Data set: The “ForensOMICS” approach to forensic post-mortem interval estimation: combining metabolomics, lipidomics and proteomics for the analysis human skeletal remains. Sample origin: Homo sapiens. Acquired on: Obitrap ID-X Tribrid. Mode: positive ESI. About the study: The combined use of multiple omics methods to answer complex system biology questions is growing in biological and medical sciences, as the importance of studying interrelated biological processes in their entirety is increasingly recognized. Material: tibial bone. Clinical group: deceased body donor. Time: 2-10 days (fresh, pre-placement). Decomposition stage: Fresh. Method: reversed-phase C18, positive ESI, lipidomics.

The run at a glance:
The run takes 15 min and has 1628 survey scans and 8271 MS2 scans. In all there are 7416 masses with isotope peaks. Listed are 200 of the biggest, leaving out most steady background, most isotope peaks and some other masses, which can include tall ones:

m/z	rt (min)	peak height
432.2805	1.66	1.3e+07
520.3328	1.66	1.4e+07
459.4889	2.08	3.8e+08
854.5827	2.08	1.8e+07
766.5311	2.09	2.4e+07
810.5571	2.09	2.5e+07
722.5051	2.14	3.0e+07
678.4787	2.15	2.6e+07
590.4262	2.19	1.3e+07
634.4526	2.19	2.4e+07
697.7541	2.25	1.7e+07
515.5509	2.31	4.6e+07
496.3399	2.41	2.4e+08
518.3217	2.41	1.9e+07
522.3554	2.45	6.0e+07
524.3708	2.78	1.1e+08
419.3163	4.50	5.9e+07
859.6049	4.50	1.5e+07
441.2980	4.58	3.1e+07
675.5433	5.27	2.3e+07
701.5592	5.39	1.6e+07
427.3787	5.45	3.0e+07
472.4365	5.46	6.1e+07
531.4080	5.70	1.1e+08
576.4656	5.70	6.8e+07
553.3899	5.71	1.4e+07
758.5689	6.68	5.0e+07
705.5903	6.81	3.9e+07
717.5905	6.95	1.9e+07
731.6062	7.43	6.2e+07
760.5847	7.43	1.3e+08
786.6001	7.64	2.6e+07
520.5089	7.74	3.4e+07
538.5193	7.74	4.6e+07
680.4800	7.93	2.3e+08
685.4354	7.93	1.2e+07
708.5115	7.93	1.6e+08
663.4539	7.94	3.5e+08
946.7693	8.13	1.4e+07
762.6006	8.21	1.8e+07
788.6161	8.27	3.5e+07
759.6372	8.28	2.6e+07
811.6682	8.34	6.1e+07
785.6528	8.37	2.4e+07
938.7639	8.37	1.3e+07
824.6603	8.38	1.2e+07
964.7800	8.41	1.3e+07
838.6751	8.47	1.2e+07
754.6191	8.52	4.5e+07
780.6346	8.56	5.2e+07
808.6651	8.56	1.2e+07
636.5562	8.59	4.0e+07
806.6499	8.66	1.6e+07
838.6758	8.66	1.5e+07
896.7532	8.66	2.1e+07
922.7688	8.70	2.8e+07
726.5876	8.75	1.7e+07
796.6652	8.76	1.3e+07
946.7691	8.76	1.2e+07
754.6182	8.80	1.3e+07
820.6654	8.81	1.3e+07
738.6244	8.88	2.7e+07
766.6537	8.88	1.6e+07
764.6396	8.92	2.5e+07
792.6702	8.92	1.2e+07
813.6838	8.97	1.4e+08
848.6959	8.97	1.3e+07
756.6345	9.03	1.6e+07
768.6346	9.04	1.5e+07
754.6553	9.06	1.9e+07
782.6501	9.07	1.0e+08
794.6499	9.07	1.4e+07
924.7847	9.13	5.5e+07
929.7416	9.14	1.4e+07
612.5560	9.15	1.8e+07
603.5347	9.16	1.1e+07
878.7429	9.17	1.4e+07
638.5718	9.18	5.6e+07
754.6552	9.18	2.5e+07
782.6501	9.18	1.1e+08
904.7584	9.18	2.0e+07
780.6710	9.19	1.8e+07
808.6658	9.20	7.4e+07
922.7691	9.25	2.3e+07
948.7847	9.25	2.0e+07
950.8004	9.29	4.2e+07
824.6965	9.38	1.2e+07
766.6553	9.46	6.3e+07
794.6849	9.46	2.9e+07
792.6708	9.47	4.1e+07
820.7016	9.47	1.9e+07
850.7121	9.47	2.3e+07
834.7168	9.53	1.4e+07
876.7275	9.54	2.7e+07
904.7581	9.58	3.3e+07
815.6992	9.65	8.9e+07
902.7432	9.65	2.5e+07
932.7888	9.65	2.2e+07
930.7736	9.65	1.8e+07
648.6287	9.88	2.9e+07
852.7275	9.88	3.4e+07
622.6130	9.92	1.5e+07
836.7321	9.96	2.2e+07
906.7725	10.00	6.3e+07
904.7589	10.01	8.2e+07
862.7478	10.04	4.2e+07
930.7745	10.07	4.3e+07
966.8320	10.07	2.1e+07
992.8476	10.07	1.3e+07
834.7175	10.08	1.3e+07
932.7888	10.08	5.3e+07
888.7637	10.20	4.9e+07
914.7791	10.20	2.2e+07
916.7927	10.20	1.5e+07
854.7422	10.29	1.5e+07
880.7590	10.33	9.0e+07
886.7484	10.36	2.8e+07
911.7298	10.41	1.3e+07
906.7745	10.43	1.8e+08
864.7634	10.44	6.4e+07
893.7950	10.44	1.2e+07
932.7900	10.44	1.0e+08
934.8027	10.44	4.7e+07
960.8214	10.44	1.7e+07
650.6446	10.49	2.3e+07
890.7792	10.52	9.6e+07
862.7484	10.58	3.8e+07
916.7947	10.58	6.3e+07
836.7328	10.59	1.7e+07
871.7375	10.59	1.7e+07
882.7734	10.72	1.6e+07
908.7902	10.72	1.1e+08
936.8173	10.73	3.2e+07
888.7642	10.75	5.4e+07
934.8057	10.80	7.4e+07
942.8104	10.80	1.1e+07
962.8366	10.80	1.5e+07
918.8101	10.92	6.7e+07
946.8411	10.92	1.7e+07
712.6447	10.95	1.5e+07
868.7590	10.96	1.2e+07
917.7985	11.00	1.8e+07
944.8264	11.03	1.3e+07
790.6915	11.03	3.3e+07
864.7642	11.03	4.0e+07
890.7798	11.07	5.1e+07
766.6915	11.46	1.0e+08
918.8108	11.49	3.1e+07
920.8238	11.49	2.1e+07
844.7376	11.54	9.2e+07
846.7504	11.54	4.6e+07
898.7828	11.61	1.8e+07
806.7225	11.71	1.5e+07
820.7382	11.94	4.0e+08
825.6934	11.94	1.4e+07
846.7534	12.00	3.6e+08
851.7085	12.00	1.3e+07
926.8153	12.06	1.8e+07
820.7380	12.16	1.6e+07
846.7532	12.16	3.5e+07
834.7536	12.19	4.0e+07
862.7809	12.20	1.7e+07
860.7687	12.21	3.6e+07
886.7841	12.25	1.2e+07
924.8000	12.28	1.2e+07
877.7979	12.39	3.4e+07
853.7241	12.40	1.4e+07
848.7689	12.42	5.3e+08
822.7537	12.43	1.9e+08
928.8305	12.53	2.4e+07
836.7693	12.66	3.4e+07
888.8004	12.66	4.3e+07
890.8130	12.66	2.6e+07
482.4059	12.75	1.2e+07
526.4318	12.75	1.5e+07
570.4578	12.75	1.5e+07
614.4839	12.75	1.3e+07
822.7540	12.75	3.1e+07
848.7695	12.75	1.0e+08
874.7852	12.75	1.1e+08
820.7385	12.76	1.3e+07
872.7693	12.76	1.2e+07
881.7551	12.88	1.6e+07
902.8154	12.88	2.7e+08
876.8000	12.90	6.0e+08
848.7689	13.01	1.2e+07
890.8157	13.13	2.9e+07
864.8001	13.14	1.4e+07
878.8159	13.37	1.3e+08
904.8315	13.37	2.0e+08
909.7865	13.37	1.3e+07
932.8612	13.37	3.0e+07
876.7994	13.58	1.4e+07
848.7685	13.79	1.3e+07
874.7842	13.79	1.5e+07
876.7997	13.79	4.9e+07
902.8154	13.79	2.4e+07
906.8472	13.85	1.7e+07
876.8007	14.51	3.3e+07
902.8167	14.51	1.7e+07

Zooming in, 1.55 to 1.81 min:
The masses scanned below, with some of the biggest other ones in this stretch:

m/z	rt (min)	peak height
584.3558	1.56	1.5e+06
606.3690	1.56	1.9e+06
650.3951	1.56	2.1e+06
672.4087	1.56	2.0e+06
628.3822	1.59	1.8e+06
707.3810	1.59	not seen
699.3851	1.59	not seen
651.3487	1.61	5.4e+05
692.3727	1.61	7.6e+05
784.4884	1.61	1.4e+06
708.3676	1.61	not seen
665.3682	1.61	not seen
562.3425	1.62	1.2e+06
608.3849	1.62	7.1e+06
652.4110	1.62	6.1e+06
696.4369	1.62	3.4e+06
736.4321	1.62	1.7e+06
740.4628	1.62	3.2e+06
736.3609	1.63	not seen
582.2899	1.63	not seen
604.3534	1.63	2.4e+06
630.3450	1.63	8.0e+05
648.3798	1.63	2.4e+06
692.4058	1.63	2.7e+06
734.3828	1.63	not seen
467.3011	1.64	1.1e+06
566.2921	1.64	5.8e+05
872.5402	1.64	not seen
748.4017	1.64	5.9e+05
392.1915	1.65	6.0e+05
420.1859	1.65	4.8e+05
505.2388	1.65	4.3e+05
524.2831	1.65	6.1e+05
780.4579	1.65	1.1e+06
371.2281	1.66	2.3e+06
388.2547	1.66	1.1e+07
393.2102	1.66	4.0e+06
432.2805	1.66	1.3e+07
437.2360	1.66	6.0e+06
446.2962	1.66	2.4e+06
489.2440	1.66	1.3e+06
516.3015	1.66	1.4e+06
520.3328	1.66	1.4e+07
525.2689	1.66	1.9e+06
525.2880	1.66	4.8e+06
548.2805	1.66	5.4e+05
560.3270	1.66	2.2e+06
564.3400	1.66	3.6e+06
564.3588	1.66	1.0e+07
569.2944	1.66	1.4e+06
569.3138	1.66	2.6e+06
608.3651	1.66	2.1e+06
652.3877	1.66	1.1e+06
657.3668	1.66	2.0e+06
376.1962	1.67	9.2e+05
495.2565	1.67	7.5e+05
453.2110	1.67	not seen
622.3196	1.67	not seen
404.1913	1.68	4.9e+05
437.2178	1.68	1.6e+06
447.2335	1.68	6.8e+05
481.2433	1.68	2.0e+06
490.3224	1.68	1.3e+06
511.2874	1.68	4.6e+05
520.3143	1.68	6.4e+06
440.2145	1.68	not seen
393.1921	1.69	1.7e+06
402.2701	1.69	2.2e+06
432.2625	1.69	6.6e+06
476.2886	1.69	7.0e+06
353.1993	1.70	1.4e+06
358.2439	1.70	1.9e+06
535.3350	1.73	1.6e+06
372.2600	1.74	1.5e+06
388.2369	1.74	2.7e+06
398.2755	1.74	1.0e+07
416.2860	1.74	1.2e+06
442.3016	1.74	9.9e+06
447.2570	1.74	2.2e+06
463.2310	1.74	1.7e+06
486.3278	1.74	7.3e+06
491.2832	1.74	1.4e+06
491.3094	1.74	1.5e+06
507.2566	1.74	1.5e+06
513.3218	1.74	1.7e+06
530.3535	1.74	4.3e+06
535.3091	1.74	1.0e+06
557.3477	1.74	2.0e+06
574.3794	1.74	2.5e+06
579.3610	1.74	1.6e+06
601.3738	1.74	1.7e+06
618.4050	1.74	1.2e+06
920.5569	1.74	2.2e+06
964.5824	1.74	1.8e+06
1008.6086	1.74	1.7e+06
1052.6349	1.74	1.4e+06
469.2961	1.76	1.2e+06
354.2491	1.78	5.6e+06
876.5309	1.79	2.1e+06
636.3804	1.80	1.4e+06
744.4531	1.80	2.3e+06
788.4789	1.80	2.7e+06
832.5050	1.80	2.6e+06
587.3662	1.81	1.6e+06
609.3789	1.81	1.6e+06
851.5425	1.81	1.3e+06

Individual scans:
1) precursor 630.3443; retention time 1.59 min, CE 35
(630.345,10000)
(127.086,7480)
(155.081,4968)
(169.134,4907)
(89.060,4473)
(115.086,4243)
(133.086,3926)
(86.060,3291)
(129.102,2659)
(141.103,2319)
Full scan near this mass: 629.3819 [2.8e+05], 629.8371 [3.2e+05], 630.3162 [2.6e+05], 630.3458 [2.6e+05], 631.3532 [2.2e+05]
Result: Fragments with one fitting formula: 169.134 C9H17N2O+, 155.081 C7H11N2O2+, 129.102 C6H13N2O+, 127.086 C6H11N2O+, 115.086 C5H11N2O+, 89.060 C4H9O2+, 86.060 C4H8NO+. The spectrum may be mixed.

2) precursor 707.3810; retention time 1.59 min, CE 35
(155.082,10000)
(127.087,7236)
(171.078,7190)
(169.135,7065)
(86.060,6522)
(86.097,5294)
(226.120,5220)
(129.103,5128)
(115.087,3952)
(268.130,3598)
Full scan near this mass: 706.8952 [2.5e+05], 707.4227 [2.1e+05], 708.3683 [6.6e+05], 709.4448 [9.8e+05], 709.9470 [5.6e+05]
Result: Fragments with one fitting formula: 115.087 C5H11N2O+, 86.097 C5H12N+, 86.060 C4H8NO+.

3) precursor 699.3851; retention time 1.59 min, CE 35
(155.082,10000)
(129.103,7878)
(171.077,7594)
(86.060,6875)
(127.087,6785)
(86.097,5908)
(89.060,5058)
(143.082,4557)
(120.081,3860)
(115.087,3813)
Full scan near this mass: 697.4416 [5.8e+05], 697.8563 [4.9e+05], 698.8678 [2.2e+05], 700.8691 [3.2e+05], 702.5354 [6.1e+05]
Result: Fragments with one fitting formula: 89.060 C4H9O2+, 86.097 C5H12N+, 86.060 C4H8NO+.

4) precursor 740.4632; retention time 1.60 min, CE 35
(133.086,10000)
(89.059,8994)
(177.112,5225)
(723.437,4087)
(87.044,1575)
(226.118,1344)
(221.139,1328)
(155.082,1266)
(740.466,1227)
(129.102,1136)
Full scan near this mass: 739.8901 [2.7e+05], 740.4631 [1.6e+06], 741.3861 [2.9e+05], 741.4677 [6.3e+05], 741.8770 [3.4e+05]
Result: Tentatively HO-PEG16-OH, OCCOCCOCCOCCOCCOCCOCCOCCOCCOCCOCCOCCOCCOCCOCCOCCO (C32H66O17, [M+NH4]+). Likely class: Organooxygen compounds.
Annotated peaks: 87.044: C4H7O2+ | 89.059: C4H9O2+ | 221.139: C10H21O5+ | 723.437: C32H67O17+ loss of NH3 | 740.466: precursor
Chance of each structure for C32H66O17 [M+NH4]+: 65% HO-PEG16-OH, OCCOCCOCCOCCOCCOCCOCCOCCOCCOCCOCCOCCOCCOCCOCCOCCO | 35% none of these

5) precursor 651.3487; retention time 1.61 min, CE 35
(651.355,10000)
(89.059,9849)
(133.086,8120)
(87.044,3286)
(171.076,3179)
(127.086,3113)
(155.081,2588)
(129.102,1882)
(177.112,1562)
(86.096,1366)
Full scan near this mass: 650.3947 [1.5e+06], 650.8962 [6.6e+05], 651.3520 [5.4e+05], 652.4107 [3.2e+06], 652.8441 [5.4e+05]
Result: Fragments with one fitting formula: 171.076 C7H11N2O3+, 155.081 C7H11N2O2+, 129.102 C6H13N2O+, 127.086 C6H11N2O+, 89.059 C4H9O2+, 87.044 C4H7O2+, 86.096 C5H12N+. Formula candidates: C33H51N2O11+, score 0.22. The spectrum may be mixed.

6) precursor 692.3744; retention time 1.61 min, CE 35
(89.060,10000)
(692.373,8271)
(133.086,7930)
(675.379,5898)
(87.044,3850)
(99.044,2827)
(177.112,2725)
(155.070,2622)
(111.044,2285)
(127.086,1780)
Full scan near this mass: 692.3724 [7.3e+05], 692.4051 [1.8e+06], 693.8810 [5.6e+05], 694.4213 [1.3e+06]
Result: Fragments with one fitting formula: 155.070 C8H11O3+, 127.086 C6H11N2O+, 111.044 C6H7O2+, 99.044 C5H7O2+, 89.060 C4H9O2+, 87.044 C4H7O2+. The spectrum may be mixed.

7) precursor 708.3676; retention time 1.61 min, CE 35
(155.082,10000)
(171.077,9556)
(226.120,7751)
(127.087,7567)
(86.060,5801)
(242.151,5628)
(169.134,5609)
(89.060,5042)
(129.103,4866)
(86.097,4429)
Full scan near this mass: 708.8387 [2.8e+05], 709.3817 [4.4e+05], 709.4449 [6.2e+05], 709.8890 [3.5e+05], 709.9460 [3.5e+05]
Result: Fragments with one fitting formula: 129.103 C6H13N2O+, 89.060 C4H9O2+, 86.097 C5H12N+, 86.060 C4H8NO+.

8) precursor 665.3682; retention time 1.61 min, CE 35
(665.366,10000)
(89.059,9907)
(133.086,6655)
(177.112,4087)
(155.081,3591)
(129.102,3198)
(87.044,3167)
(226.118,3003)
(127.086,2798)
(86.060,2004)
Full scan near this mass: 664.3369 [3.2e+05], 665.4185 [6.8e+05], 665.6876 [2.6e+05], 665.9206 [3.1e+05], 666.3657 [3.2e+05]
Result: Fragments with one fitting formula: 155.081 C7H11N2O2+, 129.102 C6H13N2O+, 127.086 C6H11N2O+, 89.059 C4H9O2+, 87.044 C4H7O2+, 86.060 C4H8NO+.

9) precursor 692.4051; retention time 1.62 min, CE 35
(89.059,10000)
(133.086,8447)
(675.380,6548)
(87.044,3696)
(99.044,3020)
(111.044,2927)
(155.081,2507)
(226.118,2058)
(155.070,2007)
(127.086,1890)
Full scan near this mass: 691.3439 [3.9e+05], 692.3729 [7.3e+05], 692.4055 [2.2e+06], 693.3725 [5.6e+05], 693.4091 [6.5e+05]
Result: Ion C30H62NO16+, likely [M+NH4]+ of C30H58O16; structure open. This scan alone may not settle the call.
Annotated peaks: 87.044: C4H7O2+ | 89.059: C4H9O2+ | 99.044: C5H7O2+ | 111.044: C6H7O2+ | 155.070: C8H11O3+ | 675.380: C30H59O16+ loss of NH3

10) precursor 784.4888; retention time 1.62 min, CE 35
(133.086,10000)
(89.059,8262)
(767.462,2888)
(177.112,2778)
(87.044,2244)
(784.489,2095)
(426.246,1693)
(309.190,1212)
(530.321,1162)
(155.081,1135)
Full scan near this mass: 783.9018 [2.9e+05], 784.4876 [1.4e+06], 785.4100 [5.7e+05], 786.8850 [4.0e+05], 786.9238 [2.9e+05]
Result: Ion C34H74NO18+, likely [M+NH4]+ of C34H70O18; structure open. Likely class: Organooxygen compounds.
Annotated peaks: 87.044: C4H7O2+ | 89.059: C4H9O2+ | 309.190: C14H29O7+ | 426.246: C22H36NO7+ | 767.462: C34H71O18+ loss of NH3 | 784.489: precursor

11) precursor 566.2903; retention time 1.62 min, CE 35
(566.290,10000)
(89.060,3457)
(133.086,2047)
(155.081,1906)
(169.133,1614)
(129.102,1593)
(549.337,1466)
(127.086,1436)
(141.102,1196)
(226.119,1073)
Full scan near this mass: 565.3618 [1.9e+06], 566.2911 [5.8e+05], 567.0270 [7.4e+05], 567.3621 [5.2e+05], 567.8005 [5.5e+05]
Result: Fragments with one fitting formula: 169.133 C9H17N2O+, 155.081 C7H11N2O2+, 141.102 C7H13N2O+, 129.102 C6H13N2O+, 127.086 C6H11N2O+, 89.060 C4H9O2+.

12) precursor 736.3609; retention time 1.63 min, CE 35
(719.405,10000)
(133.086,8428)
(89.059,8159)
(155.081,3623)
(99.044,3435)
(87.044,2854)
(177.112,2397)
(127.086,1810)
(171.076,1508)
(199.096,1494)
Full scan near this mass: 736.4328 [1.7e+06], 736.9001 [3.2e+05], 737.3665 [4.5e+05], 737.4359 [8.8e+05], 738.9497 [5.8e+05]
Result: Fragments with one fitting formula: 171.076 C7H11N2O3+, 155.081 C7H11N2O2+, 127.086 C6H11N2O+, 99.044 C5H7O2+, 89.059 C4H9O2+, 87.044 C4H7O2+.

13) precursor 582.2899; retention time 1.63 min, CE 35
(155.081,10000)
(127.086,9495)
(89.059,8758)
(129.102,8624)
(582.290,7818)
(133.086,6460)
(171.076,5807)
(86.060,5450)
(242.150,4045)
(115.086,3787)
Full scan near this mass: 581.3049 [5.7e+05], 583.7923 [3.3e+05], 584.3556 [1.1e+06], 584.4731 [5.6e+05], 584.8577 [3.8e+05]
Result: Fragments with one fitting formula: 171.076 C7H11N2O3+, 155.081 C7H11N2O2+, 129.102 C6H13N2O+, 127.086 C6H11N2O+, 115.086 C5H11N2O+, 89.059 C4H9O2+, 86.060 C4H8NO+.

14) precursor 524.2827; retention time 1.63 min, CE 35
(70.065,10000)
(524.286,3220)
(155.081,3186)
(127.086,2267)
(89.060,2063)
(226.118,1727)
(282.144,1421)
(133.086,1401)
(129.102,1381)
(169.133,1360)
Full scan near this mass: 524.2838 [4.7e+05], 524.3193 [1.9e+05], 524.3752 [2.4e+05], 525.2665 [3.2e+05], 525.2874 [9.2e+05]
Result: Fragments with one fitting formula: 169.133 C9H17N2O+, 155.081 C7H11N2O2+, 129.102 C6H13N2O+, 127.086 C6H11N2O+, 89.060 C4H9O2+, 70.065 C4H8N+.

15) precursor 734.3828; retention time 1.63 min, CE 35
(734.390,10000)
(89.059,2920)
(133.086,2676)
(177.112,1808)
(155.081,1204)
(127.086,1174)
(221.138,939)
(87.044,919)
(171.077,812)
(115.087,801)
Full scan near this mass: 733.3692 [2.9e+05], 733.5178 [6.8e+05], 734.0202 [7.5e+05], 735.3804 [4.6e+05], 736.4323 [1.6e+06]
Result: Fragments with one fitting formula: 155.081 C7H11N2O2+, 127.086 C6H11N2O+, 115.087 C5H11N2O+, 89.059 C4H9O2+, 87.044 C4H7O2+.

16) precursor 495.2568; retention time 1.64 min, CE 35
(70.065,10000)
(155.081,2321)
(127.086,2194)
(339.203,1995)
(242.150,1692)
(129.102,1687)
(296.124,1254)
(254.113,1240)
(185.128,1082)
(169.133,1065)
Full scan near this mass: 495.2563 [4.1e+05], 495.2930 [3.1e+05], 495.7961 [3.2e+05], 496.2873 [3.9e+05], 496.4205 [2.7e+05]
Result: Ion formula probably C22H35N6O7+. The spectrum may be mixed.
Annotated peaks: 70.065: C4H8N+ | 127.086: C6H11N2O+ | 129.102: C6H13N2O+ | 155.081: C7H11N2O2+ | 169.133: C9H17N2O+ | 185.128: C9H17N2O2+ | 242.150: C11H20N3O3+ | 254.113: C11H16N3O4+ | 296.124: C13H18N3O5+ | 339.203: C16H27N4O4+

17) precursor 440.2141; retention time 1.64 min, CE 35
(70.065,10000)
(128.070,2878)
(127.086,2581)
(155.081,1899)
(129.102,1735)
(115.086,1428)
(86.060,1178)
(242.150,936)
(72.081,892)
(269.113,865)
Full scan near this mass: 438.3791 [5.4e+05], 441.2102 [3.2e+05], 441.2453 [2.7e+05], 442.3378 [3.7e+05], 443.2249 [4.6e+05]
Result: Fragments with one fitting formula: 155.081 C7H11N2O2+, 129.102 C6H13N2O+, 128.070 C6H10NO2+, 127.086 C6H11N2O+, 115.086 C5H11N2O+, 86.060 C4H8NO+, 72.081 C4H10N+, 70.065 C4H8N+. Formula candidates: C19H30N5O7+, score 0.41.

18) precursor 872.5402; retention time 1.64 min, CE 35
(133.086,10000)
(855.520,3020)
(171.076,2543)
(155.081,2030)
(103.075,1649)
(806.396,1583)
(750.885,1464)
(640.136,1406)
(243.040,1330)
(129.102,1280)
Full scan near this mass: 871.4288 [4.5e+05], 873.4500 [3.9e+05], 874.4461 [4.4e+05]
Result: Fragments with one fitting formula: 171.076 C7H11N2O3+, 155.081 C7H11N2O2+, 129.102 C6H13N2O+, 103.075 C5H11O2+.

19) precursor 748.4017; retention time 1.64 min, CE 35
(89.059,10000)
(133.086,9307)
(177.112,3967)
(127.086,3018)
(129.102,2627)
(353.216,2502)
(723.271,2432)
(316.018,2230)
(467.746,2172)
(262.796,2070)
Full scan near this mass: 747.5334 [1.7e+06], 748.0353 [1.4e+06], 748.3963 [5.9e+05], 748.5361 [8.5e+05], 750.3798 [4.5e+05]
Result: Fragments with one fitting formula: 129.102 C6H13N2O+, 127.086 C6H11N2O+, 89.059 C4H9O2+. The spectrum may be mixed.

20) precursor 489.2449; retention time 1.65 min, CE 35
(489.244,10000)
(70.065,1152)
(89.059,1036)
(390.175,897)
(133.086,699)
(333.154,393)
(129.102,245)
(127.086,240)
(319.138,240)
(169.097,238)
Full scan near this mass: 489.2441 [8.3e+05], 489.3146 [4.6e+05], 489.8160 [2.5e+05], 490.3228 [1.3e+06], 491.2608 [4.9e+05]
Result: Fragments with one fitting formula: 169.097 C8H13N2O2+, 129.102 C6H13N2O+, 127.086 C6H11N2O+, 89.059 C4H9O2+, 70.065 C4H8N+.

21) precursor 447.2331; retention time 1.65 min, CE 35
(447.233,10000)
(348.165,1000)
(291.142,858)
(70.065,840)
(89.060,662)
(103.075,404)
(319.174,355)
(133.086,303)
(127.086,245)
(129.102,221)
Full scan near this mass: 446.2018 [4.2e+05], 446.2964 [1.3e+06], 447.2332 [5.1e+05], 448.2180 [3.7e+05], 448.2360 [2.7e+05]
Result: Fragments with one fitting formula: 129.102 C6H13N2O+, 127.086 C6H11N2O+, 103.075 C5H11O2+, 89.060 C4H9O2+, 70.065 C4H8N+.

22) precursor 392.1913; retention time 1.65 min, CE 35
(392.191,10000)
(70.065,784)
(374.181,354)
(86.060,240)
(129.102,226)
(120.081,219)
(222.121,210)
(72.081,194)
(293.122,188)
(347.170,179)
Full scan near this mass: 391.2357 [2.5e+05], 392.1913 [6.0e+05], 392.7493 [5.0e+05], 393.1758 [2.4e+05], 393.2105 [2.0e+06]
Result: Level 4: C17H30NO9+.
Annotated peaks: 70.065: C4H8N+ | 72.081: C4H10N+ | 86.060: C4H8NO+ | 120.081: C8H10N+ | 293.122: C12H21O8+ loss of C5H9NO | 347.170: C16H27O8+ loss of CH3NO | 374.181: C17H28NO8+ loss of H2O | 392.191: precursor

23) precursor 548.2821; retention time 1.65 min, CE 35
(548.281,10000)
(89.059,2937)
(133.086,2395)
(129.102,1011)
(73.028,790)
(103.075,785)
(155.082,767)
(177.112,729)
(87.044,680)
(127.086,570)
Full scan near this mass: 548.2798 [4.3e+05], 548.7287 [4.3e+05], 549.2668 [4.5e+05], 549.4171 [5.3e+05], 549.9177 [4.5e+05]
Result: Fragments with one fitting formula: 155.082 C7H11N2O2+, 129.102 C6H13N2O+, 127.086 C6H11N2O+, 103.075 C5H11O2+, 89.059 C4H9O2+, 87.044 C4H7O2+, 73.028 C3H5O2+. The spectrum may be mixed.

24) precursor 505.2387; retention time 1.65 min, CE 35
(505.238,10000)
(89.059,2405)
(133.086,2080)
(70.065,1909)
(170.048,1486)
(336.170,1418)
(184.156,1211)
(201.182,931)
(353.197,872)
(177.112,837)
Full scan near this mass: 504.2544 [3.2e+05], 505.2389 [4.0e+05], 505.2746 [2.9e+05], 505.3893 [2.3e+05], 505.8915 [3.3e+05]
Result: Fragments with one fitting formula: 89.059 C4H9O2+, 70.065 C4H8N+. The spectrum may be mixed.

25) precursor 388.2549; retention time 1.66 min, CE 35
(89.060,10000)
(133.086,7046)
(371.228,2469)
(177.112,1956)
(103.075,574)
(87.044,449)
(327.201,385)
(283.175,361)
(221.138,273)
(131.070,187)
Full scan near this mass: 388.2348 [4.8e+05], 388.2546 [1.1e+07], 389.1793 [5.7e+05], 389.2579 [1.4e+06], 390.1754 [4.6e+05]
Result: Tentatively Octaethylene glycol, OCCOCCOCCOCCOCCOCCOCCOCCO (C16H34O9, [M+NH4]+). Likely class: Organooxygen compounds.
Annotated peaks: 87.044: C4H7O2+ | 89.060: C4H9O2+ | 103.075: C5H11O2+ | 371.228: C16H35O9+ loss of NH3
Chance of each structure for C16H34O9 [M+NH4]+: 51% Octaethylene glycol, OCCOCCOCCOCCOCCOCCOCCOCCO | 49% none of these

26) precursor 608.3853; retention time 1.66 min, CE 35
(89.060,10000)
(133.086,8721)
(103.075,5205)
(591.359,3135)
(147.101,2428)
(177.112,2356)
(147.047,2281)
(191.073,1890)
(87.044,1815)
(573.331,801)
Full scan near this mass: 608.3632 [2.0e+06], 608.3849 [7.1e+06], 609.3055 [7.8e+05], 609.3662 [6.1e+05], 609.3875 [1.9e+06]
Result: Tentatively HO-PEG13-OH, OCCOCCOCCOCCOCCOCCOCCOCCOCCOCCOCCOCCOCCO or a related isomer (C26H54O14, [M+NH4]+).
Annotated peaks: 87.044: C4H7O2+ | 89.060: C4H9O2+ | 103.075: C5H11O2+ | 147.101: C7H15O3+ | 191.073: C14H9N+• | 591.359: C26H55O14+ loss of NH3
Chance of each structure for C26H54O14 [M+NH4]+: 33% HO-PEG13-OH, OCCOCCOCCOCCOCCOCCOCCOCCOCCOCCOCCOCCOCCO | 3% COCCOCCOCCOCCOCCOCC(O)COCCOCCOCCOCCOCCOCCO (in silico) | 64% none of these

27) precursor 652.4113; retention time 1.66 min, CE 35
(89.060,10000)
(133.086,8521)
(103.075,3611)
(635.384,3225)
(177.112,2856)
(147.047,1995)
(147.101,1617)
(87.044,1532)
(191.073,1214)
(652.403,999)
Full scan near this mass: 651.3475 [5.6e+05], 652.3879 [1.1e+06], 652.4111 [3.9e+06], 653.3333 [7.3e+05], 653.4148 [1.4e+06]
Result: Tentatively HO-PEG14-OH, OCCOCCOCCOCCOCCOCCOCCOCCOCCOCCOCCOCCOCCOCCO (C28H58O15, [M+NH4]+).
Annotated peaks: 87.044: C4H7O2+ | 89.060: C4H9O2+ | 103.075: C5H11O2+ | 147.101: C7H15O3+ | 191.073: C14H9N+• | 635.384: C28H59O15+ loss of NH3 | 652.403: precursor
Chance of each structure for C28H58O15 [M+NH4]+: 55% HO-PEG14-OH, OCCOCCOCCOCCOCCOCCOCCOCCOCCOCCOCCOCCOCCOCCO | 45% none of these

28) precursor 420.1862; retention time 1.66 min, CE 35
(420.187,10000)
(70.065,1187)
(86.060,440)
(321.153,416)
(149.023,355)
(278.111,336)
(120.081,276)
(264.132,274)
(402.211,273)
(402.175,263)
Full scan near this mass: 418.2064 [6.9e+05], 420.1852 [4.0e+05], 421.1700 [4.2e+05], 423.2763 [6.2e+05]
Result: Mass differences fit H2O to 402.175. Fragments with one fitting formula: 120.081 C8H10N+, 86.060 C4H8NO+, 70.065 C4H8N+.

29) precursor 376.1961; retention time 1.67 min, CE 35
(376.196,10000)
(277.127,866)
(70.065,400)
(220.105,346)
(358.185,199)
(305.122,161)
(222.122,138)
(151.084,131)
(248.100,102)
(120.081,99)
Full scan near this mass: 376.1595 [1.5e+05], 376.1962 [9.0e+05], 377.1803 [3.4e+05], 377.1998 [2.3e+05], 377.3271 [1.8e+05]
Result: Mass differences fit H2O to 358.185. Fragments with one fitting formula: 120.081 C8H10N+, 70.065 C4H8N+.

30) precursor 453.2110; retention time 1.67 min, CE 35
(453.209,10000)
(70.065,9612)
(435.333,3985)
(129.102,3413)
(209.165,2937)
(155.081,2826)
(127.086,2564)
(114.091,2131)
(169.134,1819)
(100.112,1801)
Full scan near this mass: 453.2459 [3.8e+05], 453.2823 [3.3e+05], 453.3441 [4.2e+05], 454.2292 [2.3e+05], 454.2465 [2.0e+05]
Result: Fragments with one fitting formula: 169.134 C9H17N2O+, 155.081 C7H11N2O2+, 129.102 C6H13N2O+, 127.086 C6H11N2O+, 114.091 C6H12NO+, 100.112 C6H14N+, 70.065 C4H8N+.

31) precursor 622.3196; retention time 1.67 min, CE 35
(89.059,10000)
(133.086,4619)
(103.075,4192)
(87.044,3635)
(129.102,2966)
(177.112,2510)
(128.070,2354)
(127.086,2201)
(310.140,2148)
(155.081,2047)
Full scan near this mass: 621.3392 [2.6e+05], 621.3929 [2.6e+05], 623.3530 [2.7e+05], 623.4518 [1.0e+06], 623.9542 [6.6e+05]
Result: Fragments with one fitting formula: 155.081 C7H11N2O2+, 129.102 C6H13N2O+, 128.070 C6H10NO2+, 127.086 C6H11N2O+, 103.075 C5H11O2+, 89.059 C4H9O2+, 87.044 C4H7O2+.

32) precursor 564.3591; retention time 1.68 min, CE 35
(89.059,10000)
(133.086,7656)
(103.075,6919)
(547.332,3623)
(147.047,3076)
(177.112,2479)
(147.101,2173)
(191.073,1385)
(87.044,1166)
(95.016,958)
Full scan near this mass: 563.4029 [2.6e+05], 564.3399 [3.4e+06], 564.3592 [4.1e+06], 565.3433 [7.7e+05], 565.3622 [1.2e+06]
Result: Tentatively dodecaethylene glycol, OCCOCCOCCOCCOCCOCCOCCOCCOCCOCCOCCOCCO (C24H50O13, [M+NH4]+).
Annotated peaks: 87.044: C4H7O2+ | 89.059: C4H9O2+ | 103.075: C5H11O2+ | 147.101: C7H15O3+ | 191.073: C14H9N+• | 547.332: C24H51O13+ loss of NH3
Chance of each structure for C24H50O13 [M+NH4]+: 53% dodecaethylene glycol, OCCOCCOCCOCCOCCOCCOCCOCCOCCOCCOCCOCCO | 47% none of these

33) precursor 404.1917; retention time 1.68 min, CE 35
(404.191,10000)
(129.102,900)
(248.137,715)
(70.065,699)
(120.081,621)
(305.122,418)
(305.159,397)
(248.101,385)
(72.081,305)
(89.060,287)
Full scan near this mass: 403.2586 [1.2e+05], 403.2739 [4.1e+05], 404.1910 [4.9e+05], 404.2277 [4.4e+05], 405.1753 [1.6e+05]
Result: Fragments with one fitting formula: 129.102 C6H13N2O+, 120.081 C8H10N+, 89.060 C4H9O2+, 72.081 C4H10N+, 70.065 C4H8N+.

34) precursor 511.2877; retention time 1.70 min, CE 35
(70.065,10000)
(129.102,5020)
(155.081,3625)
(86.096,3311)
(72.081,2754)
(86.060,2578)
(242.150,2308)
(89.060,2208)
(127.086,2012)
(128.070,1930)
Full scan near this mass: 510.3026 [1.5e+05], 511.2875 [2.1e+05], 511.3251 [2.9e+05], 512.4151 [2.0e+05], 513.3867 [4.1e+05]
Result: Fragments with one fitting formula: 155.081 C7H11N2O2+, 129.102 C6H13N2O+, 128.070 C6H10NO2+, 127.086 C6H11N2O+, 89.060 C4H9O2+, 86.096 C5H12N+, 86.060 C4H8NO+, 72.081 C4H10N+, 70.065 C4H8N+. Formula candidates: C23H39N6O7+, score 0.09. The spectrum may be mixed.

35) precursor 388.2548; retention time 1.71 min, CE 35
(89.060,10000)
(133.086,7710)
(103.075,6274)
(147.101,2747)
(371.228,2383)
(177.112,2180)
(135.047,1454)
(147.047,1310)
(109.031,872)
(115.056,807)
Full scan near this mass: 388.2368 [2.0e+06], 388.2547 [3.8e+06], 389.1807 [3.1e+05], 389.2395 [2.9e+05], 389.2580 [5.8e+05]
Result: Likely Octaethylene glycol, OCCOCCOCCOCCOCCOCCOCCOCCO (C16H34O9, [M+NH4]+). Likely class: Organooxygen compounds.
Annotated peaks: 89.060: C4H9O2+ (piece *CCOCCO) | 103.075: C5H11O2+ | 147.101: C7H15O3+ | 371.228: C16H35O9+ loss of NH3
Chance of each structure for C16H34O9 [M+NH4]+: 87% Octaethylene glycol, OCCOCCOCCOCCOCCOCCOCCOCCO | 13% none of these

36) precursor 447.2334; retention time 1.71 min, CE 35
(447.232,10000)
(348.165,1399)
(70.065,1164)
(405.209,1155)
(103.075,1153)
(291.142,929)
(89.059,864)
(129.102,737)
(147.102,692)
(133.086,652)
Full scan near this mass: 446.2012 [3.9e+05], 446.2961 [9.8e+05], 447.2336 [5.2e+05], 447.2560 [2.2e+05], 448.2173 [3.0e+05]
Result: Fragments with one fitting formula: 147.102 C7H15O3+, 129.102 C6H13N2O+, 103.075 C5H11O2+, 89.059 C4H9O2+, 70.065 C4H8N+.

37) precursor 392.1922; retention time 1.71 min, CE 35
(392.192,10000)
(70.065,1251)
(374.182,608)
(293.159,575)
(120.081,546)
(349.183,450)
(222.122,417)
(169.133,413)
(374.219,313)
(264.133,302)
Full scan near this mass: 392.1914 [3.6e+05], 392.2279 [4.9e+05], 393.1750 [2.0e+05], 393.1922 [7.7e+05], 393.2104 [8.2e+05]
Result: Mass differences fit H2O to 374.182. Fragments with one fitting formula: 169.133 C9H17N2O+, 120.081 C8H10N+, 70.065 C4H8N+. The spectrum may be mixed.

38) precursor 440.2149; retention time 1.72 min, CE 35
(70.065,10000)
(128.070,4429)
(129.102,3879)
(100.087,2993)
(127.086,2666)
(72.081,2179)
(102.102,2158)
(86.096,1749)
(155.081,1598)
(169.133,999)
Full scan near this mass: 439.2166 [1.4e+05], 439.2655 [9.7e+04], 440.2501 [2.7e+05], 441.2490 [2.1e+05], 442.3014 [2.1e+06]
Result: Fragments with one fitting formula: 169.133 C9H17N2O+, 155.081 C7H11N2O2+, 129.102 C6H13N2O+, 128.070 C6H10NO2+, 127.086 C6H11N2O+, 102.102 C4H12N3+, 100.087 C4H10N3+, 86.096 C5H12N+, 72.081 C4H10N+, 70.065 C4H8N+. Formula candidates: C22H31N3NaO5+, score 0.08.

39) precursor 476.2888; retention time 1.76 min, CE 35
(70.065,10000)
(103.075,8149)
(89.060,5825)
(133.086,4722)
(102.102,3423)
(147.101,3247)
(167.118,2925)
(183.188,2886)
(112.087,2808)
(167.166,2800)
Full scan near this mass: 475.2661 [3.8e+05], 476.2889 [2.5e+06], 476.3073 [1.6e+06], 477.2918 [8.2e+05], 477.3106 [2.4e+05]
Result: Fragments with one fitting formula: 167.118 C9H15N2O+, 147.101 C7H15O3+, 103.075 C5H11O2+, 102.102 C4H12N3+, 89.060 C4H9O2+, 70.065 C4H8N+.

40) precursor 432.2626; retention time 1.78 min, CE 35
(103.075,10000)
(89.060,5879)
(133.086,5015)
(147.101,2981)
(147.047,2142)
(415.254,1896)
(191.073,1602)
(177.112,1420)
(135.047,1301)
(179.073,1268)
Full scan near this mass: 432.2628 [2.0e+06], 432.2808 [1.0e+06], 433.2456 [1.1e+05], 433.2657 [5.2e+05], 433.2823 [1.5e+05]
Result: Fragments with one fitting formula: 147.101 C7H15O3+, 103.075 C5H11O2+, 89.060 C4H9O2+.

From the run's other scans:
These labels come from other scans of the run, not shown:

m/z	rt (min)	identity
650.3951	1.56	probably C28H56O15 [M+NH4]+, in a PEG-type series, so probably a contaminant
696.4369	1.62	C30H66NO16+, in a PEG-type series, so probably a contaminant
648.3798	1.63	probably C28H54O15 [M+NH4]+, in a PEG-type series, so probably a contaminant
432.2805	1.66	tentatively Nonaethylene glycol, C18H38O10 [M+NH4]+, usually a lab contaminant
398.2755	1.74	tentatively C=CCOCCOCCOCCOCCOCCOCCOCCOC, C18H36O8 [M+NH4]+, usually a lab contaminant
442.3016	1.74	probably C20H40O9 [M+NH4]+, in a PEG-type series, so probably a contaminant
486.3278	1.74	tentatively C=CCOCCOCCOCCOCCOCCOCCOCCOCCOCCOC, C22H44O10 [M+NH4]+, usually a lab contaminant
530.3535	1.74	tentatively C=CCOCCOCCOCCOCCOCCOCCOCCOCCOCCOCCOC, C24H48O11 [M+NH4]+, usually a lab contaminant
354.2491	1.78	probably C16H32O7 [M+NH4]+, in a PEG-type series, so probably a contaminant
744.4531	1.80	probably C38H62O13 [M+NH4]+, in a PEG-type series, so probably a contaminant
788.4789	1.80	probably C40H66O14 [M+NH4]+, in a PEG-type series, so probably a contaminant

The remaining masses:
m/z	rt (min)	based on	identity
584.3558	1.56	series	likely an ethoxylated polymer, one of a series with steps of C2H4O
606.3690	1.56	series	likely an ethoxylated polymer, one of a series with steps of C2H4O
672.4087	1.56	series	likely an ethoxylated polymer, one of a series with steps of C2H4O
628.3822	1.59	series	likely an ethoxylated polymer, one of a series with steps of C2H4O
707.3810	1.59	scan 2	unknown
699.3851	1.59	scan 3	unknown
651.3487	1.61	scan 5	unknown
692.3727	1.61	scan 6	unknown
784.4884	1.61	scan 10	probably C34H70O18 [M+NH4]+, in a PEG-type series, so probably a contaminant
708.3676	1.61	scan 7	unknown
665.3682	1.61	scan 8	unknown
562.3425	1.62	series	likely an ethoxylated polymer, one of a series with steps of C2H4O
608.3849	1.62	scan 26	tentatively HO-PEG13-OH or an isomer, C26H54O14 [M+NH4]+, usually a lab contaminant
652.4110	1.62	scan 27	tentatively HO-PEG14-OH, C28H58O15 [M+NH4]+, usually a lab contaminant
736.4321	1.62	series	likely an ethoxylated polymer, one of a series with steps of C2H4O
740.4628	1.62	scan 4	tentatively HO-PEG16-OH, C32H66O17 [M+NH4]+, usually a lab contaminant
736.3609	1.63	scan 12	unknown
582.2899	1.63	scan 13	unknown
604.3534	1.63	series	likely an ethoxylated polymer, one of a series with steps of C2H4O
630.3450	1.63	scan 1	unknown
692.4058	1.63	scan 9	probably C30H58O16 [M+NH4]+, in a PEG-type series, so probably a contaminant
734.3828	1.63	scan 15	unknown
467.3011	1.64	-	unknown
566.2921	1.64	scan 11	unknown
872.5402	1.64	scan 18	unknown
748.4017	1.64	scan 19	unknown
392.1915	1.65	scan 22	C17H30NO9+
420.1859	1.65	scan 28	unknown
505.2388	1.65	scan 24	unknown
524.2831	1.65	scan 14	unknown
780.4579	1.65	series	likely an ethoxylated polymer, one of a series with steps of C2H4O
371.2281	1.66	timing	probably [M+H]+ of the molecule that gives 388.2547 (likely Octaethylene glycol), usually a lab contaminant
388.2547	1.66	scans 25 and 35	likely Octaethylene glycol, C16H34O9 [M+NH4]+, usually a lab contaminant
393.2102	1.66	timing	probably [M+Na]+ of the molecule that gives 388.2547 (likely Octaethylene glycol), usually a lab contaminant
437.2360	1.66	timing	probably [M+Na]+ of the molecule that gives 432.2805 (tentatively Nonaethylene glycol), usually a lab contaminant
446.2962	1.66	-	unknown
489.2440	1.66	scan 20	unknown
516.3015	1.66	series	likely an ethoxylated polymer, one of a series with steps of C2H4O
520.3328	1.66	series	likely an ethoxylated polymer, one of a series with steps of C2H4O
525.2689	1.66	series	likely an ethoxylated polymer, one of a series with steps of C2H4O
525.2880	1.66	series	likely an ethoxylated polymer, one of a series with steps of C2H4O
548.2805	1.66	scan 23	unknown
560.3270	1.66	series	likely an ethoxylated polymer, one of a series with steps of C2H4O
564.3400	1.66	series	likely an ethoxylated polymer, one of a series with steps of C2H4O
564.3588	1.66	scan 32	tentatively dodecaethylene glycol, C24H50O13 [M+NH4]+, usually a lab contaminant
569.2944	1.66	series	likely an ethoxylated polymer, one of a series with steps of C2H4O
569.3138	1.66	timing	probably [M+Na]+ of the molecule that gives 564.3588 (tentatively dodecaethylene glycol), usually a lab contaminant
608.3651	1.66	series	likely an ethoxylated polymer, one of a series with steps of C2H4O
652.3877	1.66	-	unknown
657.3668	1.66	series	likely an ethoxylated polymer, one of a series with steps of C2H4O
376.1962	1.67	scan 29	unknown
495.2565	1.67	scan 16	tentatively C22H35N6O7+ (the spectrum may be mixed)
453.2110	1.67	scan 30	unknown
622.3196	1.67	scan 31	unknown
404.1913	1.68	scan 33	unknown
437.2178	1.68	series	likely an ethoxylated polymer, one of a series with steps of C2H4O
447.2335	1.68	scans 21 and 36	unknown
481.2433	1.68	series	likely an ethoxylated polymer, one of a series with steps of C2H4O
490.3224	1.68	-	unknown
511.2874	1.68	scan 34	unknown
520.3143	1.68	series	likely an ethoxylated polymer, one of a series with steps of C2H4O
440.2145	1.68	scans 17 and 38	unknown
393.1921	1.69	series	likely an ethoxylated polymer, one of a series with steps of C2H4O
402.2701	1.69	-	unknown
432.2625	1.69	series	likely an ethoxylated polymer, one of a series with steps of C2H4O
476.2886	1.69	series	likely an ethoxylated polymer, one of a series with steps of C2H4O
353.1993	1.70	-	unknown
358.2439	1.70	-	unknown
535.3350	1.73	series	likely an ethoxylated polymer, one of a series with steps of C2H4O
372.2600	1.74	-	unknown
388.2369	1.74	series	likely an ethoxylated polymer, one of a series with steps of C2H4O
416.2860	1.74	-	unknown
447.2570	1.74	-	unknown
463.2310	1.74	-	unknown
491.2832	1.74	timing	probably [M+Na]+ of the molecule that gives 486.3278 (tentatively C=CCOCCOCCOCCOCCOCCOCCOCCOCCOCCOC), usually a lab contaminant
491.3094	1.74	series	likely an ethoxylated polymer, one of a series with steps of C2H4O
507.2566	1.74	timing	probably [M+K]+ of the molecule that gives 486.3278 (tentatively C=CCOCCOCCOCCOCCOCCOCCOCCOCCOCCOC), usually a lab contaminant
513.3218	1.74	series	likely an ethoxylated polymer, one of a series with steps of C2H4O
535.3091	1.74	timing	probably [M+Na]+ of the molecule that gives 530.3535 (tentatively C=CCOCCOCCOCCOCCOCCOCCOCCOCCOCCOCCOC), usually a lab contaminant
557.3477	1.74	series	likely an ethoxylated polymer, one of a series with steps of C2H4O
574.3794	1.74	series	likely an ethoxylated polymer, one of a series with steps of C2H4O
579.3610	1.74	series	likely an ethoxylated polymer, one of a series with steps of C2H4O
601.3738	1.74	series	likely an ethoxylated polymer, one of a series with steps of C2H4O
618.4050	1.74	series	likely an ethoxylated polymer, one of a series with steps of C2H4O
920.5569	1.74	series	likely an ethoxylated polymer, one of a series with steps of C2H4O
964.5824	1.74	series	likely an ethoxylated polymer, one of a series with steps of C2H4O
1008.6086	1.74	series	likely an ethoxylated polymer, one of a series with steps of C2H4O
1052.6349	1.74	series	likely an ethoxylated polymer, one of a series with steps of C2H4O
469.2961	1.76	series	likely an ethoxylated polymer, one of a series with steps of C2H4O
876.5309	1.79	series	likely an ethoxylated polymer, one of a series with steps of C2H4O
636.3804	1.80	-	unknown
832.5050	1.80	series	likely an ethoxylated polymer, one of a series with steps of C2H4O
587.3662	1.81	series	likely an ethoxylated polymer, one of a series with steps of C2H4O
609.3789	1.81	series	likely an ethoxylated polymer, one of a series with steps of C2H4O
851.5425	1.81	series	likely an ethoxylated polymer, one of a series with steps of C2H4O

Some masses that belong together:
- At 1.66 min, 3 masses probably come from one molecule, likely Octaethylene glycol (C16H34O9), usually a lab contaminant: 388.2547 [M+NH4]+, 371.2281 [M+H]+ and 393.2102 [M+Na]+.
- At 1.66 min, 2 masses probably come from one molecule, tentatively dodecaethylene glycol (C24H50O13), usually a lab contaminant: 564.3588 [M+NH4]+ and 569.3138 [M+Na]+.
- At 1.66 min, 2 masses probably come from one molecule, tentatively Nonaethylene glycol (C18H38O10), usually a lab contaminant: 432.2805 [M+NH4]+ and 437.2360 [M+Na]+.
- At 1.74 min, 3 masses probably come from one molecule, tentatively C=CCOCCOCCOCCOCCOCCOCCOCCOCCOCCOC (C22H44O10), usually a lab contaminant: 486.3278 [M+NH4]+, 491.2832 [M+Na]+ and 507.2566 [M+K]+.
- At 1.74 min, 2 masses probably come from one molecule, tentatively C=CCOCCOCCOCCOCCOCCOCCOCCOCCOCCOCCOC (C24H48O11), usually a lab contaminant: 530.3535 [M+NH4]+ and 535.3091 [M+Na]+.